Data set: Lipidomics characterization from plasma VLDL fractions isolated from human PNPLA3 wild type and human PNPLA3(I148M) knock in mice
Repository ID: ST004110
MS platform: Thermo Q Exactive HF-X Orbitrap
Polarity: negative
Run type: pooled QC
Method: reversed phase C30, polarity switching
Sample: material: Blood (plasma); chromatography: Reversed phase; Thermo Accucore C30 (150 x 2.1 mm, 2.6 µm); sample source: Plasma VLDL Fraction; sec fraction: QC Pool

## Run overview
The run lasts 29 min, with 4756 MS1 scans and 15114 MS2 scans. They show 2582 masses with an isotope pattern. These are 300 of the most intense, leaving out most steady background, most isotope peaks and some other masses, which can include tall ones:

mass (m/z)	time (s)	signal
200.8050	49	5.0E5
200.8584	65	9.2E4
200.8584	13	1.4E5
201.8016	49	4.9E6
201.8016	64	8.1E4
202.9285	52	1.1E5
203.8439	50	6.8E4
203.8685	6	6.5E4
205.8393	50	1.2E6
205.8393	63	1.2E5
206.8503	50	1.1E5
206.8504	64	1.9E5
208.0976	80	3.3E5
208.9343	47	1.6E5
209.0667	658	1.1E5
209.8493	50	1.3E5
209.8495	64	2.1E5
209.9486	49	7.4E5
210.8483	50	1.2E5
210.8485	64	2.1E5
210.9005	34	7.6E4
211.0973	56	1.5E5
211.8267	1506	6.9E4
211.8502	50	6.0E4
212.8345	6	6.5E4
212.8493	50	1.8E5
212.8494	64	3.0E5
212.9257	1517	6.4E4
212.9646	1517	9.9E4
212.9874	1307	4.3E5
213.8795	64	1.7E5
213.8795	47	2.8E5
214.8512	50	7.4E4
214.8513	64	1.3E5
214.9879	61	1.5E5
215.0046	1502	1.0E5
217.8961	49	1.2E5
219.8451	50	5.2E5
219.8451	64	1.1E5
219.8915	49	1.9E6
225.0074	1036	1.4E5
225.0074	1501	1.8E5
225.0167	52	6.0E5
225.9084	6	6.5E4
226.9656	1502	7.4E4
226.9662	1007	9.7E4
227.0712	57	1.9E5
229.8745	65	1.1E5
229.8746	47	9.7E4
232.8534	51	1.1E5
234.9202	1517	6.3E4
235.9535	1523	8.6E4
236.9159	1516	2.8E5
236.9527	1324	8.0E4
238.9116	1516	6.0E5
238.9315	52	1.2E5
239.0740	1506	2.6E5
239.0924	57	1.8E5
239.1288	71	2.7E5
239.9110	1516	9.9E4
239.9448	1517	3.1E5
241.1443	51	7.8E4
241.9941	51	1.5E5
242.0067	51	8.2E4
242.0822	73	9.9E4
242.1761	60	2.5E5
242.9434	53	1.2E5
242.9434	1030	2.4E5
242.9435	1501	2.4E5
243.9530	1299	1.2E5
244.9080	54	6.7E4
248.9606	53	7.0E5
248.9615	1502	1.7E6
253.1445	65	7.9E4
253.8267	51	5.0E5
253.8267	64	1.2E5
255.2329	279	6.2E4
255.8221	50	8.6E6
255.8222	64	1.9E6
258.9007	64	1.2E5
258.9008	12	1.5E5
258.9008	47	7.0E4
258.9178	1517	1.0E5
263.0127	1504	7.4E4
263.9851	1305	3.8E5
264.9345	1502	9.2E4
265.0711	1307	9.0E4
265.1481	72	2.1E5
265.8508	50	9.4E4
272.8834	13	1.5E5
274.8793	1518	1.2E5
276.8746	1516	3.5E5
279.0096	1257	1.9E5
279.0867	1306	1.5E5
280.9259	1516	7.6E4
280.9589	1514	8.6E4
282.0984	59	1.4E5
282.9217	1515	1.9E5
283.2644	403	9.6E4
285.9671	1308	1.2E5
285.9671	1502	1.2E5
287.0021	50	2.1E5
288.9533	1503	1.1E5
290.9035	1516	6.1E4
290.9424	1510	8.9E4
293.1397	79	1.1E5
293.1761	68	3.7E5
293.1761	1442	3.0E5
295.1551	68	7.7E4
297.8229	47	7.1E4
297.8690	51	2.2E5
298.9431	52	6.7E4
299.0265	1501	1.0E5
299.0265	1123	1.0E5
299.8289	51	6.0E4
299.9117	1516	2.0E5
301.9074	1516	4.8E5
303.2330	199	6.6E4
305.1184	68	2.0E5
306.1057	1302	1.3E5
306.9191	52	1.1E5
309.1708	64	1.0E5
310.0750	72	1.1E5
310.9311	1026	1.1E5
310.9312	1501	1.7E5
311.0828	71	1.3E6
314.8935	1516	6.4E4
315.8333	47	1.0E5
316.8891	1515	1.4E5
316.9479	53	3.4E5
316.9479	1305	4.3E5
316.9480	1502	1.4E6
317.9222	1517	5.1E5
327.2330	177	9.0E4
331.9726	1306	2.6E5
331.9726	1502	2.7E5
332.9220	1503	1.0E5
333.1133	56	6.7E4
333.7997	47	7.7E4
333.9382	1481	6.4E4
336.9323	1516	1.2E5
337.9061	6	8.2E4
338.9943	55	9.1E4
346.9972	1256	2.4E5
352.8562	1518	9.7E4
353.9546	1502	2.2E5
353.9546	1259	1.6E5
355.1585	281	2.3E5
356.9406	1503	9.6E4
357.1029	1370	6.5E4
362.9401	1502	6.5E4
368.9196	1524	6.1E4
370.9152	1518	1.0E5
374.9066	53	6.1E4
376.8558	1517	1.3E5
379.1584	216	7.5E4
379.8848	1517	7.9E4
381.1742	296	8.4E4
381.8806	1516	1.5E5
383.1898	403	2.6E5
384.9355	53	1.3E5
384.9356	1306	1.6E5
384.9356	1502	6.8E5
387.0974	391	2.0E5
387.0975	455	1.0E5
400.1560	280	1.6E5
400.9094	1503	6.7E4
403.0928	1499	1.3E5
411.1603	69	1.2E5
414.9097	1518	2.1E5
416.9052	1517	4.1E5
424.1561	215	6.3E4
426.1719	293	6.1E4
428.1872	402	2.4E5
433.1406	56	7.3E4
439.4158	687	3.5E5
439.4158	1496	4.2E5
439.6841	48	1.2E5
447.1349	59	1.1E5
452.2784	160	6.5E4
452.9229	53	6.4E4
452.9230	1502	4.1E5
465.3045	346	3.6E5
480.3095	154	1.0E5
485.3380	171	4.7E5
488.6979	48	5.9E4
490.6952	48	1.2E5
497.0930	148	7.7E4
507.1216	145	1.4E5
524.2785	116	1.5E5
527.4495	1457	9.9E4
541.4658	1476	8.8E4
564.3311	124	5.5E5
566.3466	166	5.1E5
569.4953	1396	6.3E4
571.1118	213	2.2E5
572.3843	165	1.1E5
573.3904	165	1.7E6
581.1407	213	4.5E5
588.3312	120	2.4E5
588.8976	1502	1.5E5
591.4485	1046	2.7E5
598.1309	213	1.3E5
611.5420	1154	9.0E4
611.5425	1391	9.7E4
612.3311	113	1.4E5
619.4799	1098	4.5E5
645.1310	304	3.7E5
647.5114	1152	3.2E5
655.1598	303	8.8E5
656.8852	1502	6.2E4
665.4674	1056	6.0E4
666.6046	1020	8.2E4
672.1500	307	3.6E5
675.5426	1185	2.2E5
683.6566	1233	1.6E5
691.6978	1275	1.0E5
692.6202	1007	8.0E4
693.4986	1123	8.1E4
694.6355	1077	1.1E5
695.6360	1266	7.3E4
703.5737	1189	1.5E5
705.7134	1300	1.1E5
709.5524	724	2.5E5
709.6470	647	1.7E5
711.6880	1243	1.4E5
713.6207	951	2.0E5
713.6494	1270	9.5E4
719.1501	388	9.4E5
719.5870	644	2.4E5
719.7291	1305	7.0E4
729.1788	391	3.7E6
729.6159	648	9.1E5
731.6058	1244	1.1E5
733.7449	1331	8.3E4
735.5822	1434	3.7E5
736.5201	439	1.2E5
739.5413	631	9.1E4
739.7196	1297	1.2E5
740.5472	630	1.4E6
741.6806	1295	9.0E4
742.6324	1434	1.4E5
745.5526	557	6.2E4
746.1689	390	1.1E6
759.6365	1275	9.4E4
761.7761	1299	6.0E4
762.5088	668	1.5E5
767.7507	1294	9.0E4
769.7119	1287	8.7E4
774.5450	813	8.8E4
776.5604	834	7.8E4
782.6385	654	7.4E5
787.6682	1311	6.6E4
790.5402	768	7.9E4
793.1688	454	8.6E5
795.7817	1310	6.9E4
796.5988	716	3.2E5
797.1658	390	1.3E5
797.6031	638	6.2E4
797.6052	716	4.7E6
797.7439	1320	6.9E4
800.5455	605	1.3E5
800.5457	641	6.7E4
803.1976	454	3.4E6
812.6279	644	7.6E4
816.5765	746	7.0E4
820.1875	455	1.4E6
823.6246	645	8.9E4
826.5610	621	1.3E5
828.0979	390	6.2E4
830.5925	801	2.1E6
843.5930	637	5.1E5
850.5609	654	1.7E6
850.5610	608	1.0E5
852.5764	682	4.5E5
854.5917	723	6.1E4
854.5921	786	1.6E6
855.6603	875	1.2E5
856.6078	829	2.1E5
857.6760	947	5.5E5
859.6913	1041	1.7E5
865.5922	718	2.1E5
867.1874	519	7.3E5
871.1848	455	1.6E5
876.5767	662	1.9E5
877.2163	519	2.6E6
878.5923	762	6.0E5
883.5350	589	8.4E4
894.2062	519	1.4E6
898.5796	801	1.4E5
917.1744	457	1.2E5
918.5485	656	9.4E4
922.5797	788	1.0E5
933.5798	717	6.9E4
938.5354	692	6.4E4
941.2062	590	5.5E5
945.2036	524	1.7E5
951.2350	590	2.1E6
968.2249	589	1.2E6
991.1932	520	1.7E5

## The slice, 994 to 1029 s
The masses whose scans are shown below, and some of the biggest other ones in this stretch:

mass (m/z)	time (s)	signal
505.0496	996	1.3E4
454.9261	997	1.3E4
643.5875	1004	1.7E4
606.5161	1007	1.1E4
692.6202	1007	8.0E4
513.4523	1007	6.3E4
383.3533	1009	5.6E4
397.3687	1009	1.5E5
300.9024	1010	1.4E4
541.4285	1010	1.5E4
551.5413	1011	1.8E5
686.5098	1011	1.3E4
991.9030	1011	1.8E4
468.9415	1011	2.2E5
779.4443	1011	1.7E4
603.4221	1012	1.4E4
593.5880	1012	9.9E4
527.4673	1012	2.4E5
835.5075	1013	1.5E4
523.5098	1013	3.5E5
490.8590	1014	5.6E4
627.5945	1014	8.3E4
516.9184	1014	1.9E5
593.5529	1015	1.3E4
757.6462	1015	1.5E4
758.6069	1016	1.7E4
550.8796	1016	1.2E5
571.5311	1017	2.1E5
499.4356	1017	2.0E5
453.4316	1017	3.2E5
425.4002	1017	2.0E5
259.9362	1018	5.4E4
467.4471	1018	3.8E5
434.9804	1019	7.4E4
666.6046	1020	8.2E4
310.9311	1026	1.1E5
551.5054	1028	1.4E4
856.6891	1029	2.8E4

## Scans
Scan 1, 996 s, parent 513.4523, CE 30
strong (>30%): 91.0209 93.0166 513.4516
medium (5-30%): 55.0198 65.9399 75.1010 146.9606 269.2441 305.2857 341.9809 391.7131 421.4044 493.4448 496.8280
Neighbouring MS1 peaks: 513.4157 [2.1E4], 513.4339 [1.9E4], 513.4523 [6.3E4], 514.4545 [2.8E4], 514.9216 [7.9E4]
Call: Ion formula probably C31H61O5-. This ion alone may not settle the call.

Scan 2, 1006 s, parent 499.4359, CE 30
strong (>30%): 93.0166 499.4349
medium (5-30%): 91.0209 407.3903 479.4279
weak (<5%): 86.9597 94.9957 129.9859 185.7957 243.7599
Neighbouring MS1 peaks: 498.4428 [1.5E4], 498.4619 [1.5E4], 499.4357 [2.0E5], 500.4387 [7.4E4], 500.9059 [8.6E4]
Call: Ion formula probably C30H59O5-. This ion alone may not settle the call.

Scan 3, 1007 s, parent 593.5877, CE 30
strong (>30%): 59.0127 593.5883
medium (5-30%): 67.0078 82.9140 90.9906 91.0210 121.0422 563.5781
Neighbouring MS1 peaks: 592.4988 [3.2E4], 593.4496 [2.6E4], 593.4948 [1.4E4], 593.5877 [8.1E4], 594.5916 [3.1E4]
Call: Ion formula probably C39H77O3-.

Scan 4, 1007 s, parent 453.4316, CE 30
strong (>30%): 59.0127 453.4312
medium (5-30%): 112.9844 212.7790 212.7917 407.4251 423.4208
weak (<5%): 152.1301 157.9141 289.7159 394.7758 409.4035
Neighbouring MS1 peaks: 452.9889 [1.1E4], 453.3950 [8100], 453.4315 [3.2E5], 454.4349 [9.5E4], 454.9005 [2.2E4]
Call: Composition C29H57O3-; not identified further.

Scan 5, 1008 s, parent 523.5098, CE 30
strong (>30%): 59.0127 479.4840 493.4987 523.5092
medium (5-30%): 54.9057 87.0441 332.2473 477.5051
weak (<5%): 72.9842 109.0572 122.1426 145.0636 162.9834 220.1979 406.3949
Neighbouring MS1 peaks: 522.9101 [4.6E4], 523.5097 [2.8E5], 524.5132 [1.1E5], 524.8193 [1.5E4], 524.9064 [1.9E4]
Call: Composition C34H67O3-; not identified further.

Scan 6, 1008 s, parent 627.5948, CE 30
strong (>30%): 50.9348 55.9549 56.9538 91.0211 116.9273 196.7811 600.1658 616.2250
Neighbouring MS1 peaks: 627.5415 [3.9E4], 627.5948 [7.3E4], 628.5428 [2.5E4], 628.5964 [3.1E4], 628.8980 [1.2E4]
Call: Reads as inorganic or metal-containing ion. Estimated probability 0.65.

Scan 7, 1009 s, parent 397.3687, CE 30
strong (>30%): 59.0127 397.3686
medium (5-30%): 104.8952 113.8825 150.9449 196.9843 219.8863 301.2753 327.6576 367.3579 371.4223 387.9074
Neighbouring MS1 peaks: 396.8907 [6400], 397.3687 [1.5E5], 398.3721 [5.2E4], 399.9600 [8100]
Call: Composition C25H49O3-; not identified further. This scan alone may not settle the call.

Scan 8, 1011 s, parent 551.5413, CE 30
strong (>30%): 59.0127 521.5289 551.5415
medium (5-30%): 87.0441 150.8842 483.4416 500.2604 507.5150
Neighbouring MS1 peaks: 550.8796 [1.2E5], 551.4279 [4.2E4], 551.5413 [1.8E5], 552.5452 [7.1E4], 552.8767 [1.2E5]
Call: Composition C36H71O3-; not identified further.

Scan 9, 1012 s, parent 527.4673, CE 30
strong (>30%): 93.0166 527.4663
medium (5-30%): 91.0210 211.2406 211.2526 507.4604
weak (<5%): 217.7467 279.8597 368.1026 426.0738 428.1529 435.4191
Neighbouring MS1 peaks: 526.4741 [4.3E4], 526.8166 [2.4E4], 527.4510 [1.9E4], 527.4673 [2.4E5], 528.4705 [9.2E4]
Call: Ion formula probably C32H63O5-. This ion alone may not settle the call.

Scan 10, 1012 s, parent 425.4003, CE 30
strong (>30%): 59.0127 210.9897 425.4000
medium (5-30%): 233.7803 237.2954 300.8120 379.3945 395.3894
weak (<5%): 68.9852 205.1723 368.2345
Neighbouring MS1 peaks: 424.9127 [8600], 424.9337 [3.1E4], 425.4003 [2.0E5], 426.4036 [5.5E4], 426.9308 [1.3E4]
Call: Composition C27H53O3-; not identified further.

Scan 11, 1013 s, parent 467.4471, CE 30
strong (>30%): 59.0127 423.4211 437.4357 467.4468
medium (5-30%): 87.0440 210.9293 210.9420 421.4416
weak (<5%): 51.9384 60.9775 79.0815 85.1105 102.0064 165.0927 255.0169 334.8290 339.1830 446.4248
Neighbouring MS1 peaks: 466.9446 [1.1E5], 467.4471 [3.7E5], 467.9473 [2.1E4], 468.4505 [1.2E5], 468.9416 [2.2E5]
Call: Precursor loses CH2O to 437.4357, CH2O2 to 421.4416.

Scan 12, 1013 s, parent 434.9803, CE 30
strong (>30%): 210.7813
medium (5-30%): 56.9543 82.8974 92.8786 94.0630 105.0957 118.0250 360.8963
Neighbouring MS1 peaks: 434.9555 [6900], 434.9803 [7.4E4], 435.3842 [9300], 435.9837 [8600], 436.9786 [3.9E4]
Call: Reads as inorganic or metal-containing ion. Estimated probability 0.65.

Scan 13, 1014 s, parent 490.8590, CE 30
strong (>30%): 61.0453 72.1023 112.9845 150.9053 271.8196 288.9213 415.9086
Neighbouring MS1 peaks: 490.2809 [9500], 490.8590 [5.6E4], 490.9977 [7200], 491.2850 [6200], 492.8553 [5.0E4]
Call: Reads as inorganic or metal-containing ion. Estimated probability 0.65.

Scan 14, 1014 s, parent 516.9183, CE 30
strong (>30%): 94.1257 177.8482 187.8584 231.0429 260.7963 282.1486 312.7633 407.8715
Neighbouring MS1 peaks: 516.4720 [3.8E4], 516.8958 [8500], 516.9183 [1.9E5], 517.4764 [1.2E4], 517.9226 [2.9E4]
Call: Reads as inorganic or metal-containing ion. Estimated probability 0.65.

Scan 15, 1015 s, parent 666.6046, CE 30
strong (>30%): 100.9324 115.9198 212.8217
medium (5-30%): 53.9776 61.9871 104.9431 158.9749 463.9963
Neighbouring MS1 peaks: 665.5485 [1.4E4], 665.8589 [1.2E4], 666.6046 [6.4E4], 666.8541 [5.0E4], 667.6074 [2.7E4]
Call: Ion formula probably C41H80NO5-. Some main peaks are unassigned, so the spectrum may be mixed.

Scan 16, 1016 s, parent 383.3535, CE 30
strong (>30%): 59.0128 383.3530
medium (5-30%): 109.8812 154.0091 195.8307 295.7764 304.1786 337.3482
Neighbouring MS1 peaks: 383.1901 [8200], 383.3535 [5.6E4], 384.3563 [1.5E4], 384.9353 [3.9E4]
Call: Ion formula probably C24H47O3-.

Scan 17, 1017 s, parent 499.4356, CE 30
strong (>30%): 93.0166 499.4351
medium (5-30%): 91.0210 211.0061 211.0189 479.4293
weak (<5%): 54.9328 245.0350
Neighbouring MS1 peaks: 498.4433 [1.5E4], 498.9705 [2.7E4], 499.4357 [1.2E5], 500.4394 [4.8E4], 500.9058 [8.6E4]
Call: Ion formula probably C30H59O5-. This ion alone may not settle the call.

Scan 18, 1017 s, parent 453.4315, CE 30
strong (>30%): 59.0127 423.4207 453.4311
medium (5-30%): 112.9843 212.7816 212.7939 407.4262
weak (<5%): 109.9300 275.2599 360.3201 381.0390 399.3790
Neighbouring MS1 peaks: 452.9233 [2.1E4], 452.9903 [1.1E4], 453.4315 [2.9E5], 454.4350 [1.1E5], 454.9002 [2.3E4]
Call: Composition C29H57O3-; not identified further.

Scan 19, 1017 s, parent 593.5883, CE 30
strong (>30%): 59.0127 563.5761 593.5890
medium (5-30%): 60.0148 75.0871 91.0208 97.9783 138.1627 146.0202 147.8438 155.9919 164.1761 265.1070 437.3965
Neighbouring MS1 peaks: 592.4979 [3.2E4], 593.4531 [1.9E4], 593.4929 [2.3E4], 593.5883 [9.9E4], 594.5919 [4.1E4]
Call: Ion formula probably C39H77O3-.

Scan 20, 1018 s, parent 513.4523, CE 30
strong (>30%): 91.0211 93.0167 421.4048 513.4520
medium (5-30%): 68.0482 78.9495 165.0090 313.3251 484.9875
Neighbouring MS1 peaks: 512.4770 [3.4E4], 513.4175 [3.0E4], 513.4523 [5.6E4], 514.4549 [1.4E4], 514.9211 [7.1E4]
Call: Ion formula probably C31H61O5-. This ion alone may not settle the call. Some main peaks are unassigned, so the spectrum may be mixed.

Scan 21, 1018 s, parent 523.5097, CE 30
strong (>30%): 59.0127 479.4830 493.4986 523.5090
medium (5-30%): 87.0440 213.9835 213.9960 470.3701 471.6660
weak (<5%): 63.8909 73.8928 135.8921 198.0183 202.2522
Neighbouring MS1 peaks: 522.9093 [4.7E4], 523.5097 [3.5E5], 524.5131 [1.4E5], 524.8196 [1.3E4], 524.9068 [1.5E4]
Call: Composition C34H67O3-; not identified further.

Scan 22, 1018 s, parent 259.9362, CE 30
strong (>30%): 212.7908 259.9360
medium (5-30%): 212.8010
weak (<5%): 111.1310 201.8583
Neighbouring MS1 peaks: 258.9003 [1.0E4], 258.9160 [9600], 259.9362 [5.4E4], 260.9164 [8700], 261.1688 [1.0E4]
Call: Reads as inorganic or metal-containing ion. Estimated probability 0.65.

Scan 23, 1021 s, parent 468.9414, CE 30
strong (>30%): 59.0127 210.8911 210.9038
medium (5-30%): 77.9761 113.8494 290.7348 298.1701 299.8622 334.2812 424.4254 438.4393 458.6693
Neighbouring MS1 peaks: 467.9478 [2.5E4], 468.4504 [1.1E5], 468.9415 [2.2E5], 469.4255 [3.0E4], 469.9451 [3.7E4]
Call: Reads as inorganic or metal-containing ion. Estimated probability 0.65.

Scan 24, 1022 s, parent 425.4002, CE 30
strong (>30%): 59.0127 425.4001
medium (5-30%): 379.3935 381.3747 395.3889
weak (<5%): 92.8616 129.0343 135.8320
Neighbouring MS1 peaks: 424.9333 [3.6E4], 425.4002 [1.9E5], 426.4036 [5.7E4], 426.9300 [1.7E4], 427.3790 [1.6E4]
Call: Composition C27H53O3-; not identified further.

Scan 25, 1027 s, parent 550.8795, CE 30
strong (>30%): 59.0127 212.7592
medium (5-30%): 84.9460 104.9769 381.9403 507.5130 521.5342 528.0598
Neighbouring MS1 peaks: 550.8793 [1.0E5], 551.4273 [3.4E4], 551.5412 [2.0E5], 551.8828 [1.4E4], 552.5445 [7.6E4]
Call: Reads as inorganic or metal-containing ion. Estimated probability 0.65.

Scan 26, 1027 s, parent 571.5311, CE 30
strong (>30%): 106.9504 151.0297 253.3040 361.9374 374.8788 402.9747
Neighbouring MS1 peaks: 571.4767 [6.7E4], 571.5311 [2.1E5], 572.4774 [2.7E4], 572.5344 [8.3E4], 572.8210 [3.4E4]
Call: Reads as inorganic or metal-containing ion. Estimated probability 0.65.

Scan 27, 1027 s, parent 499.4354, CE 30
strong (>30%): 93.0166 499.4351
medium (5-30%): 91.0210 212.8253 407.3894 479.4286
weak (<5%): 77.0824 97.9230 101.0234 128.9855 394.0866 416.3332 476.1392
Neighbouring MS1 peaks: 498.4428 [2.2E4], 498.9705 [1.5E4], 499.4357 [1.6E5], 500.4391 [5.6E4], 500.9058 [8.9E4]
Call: Ion formula probably C30H59O5-. This ion alone may not settle the call.

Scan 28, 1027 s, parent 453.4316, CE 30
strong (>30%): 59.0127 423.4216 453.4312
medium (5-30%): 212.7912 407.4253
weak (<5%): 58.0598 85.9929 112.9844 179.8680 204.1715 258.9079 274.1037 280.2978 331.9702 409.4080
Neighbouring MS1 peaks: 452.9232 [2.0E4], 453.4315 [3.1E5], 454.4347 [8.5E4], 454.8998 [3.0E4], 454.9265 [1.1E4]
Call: Composition C29H57O3-; not identified further.

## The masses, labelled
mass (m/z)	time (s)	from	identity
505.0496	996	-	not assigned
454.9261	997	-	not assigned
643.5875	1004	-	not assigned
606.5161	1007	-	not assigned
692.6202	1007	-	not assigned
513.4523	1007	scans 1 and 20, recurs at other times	tentatively C31H61O5- (perhaps background, or a peak's tail)
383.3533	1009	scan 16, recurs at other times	tentatively C24H47O3- (perhaps background, or a peak's tail)
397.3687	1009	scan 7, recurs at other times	probably C25H49O3- (perhaps background, or a peak's tail)
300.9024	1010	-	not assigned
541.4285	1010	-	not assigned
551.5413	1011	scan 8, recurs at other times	probably C36H71O3- (perhaps background, or a peak's tail)
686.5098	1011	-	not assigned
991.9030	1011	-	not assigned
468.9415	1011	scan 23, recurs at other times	probably an inorganic or metal-containing ion (perhaps background, or a peak's tail)
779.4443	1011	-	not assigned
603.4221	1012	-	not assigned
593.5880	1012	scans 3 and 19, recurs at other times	tentatively C39H77O3- (perhaps background, or a peak's tail)
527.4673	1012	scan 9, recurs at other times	tentatively C32H63O5- (perhaps background, or a peak's tail)
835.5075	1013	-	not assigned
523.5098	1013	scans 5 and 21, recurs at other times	probably C34H67O3- (perhaps background, or a peak's tail)
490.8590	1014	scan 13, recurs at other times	probably an inorganic or metal-containing ion (perhaps background, or a peak's tail)
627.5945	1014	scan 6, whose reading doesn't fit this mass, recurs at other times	not assigned (perhaps background, or a peak's tail)
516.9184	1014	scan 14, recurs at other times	probably an inorganic or metal-containing ion (perhaps background, or a peak's tail)
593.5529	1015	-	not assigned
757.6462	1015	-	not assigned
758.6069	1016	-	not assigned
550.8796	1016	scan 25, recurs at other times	probably an inorganic or metal-containing ion (perhaps background, or a peak's tail)
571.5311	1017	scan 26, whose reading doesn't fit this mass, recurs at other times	not assigned (perhaps background, or a peak's tail)
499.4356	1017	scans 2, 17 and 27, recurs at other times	tentatively C30H59O5- (perhaps background, or a peak's tail)
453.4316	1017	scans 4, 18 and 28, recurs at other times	probably C29H57O3- (perhaps background, or a peak's tail)
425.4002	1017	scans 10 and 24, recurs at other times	probably C27H53O3- (perhaps background, or a peak's tail)
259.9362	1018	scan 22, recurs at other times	probably an inorganic or metal-containing ion (perhaps background, or a peak's tail)
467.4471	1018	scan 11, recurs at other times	not assigned (perhaps background, or a peak's tail)
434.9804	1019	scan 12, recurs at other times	probably an inorganic or metal-containing ion (perhaps background, or a peak's tail)
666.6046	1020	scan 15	tentatively C41H80NO5- (the spectrum may be mixed)
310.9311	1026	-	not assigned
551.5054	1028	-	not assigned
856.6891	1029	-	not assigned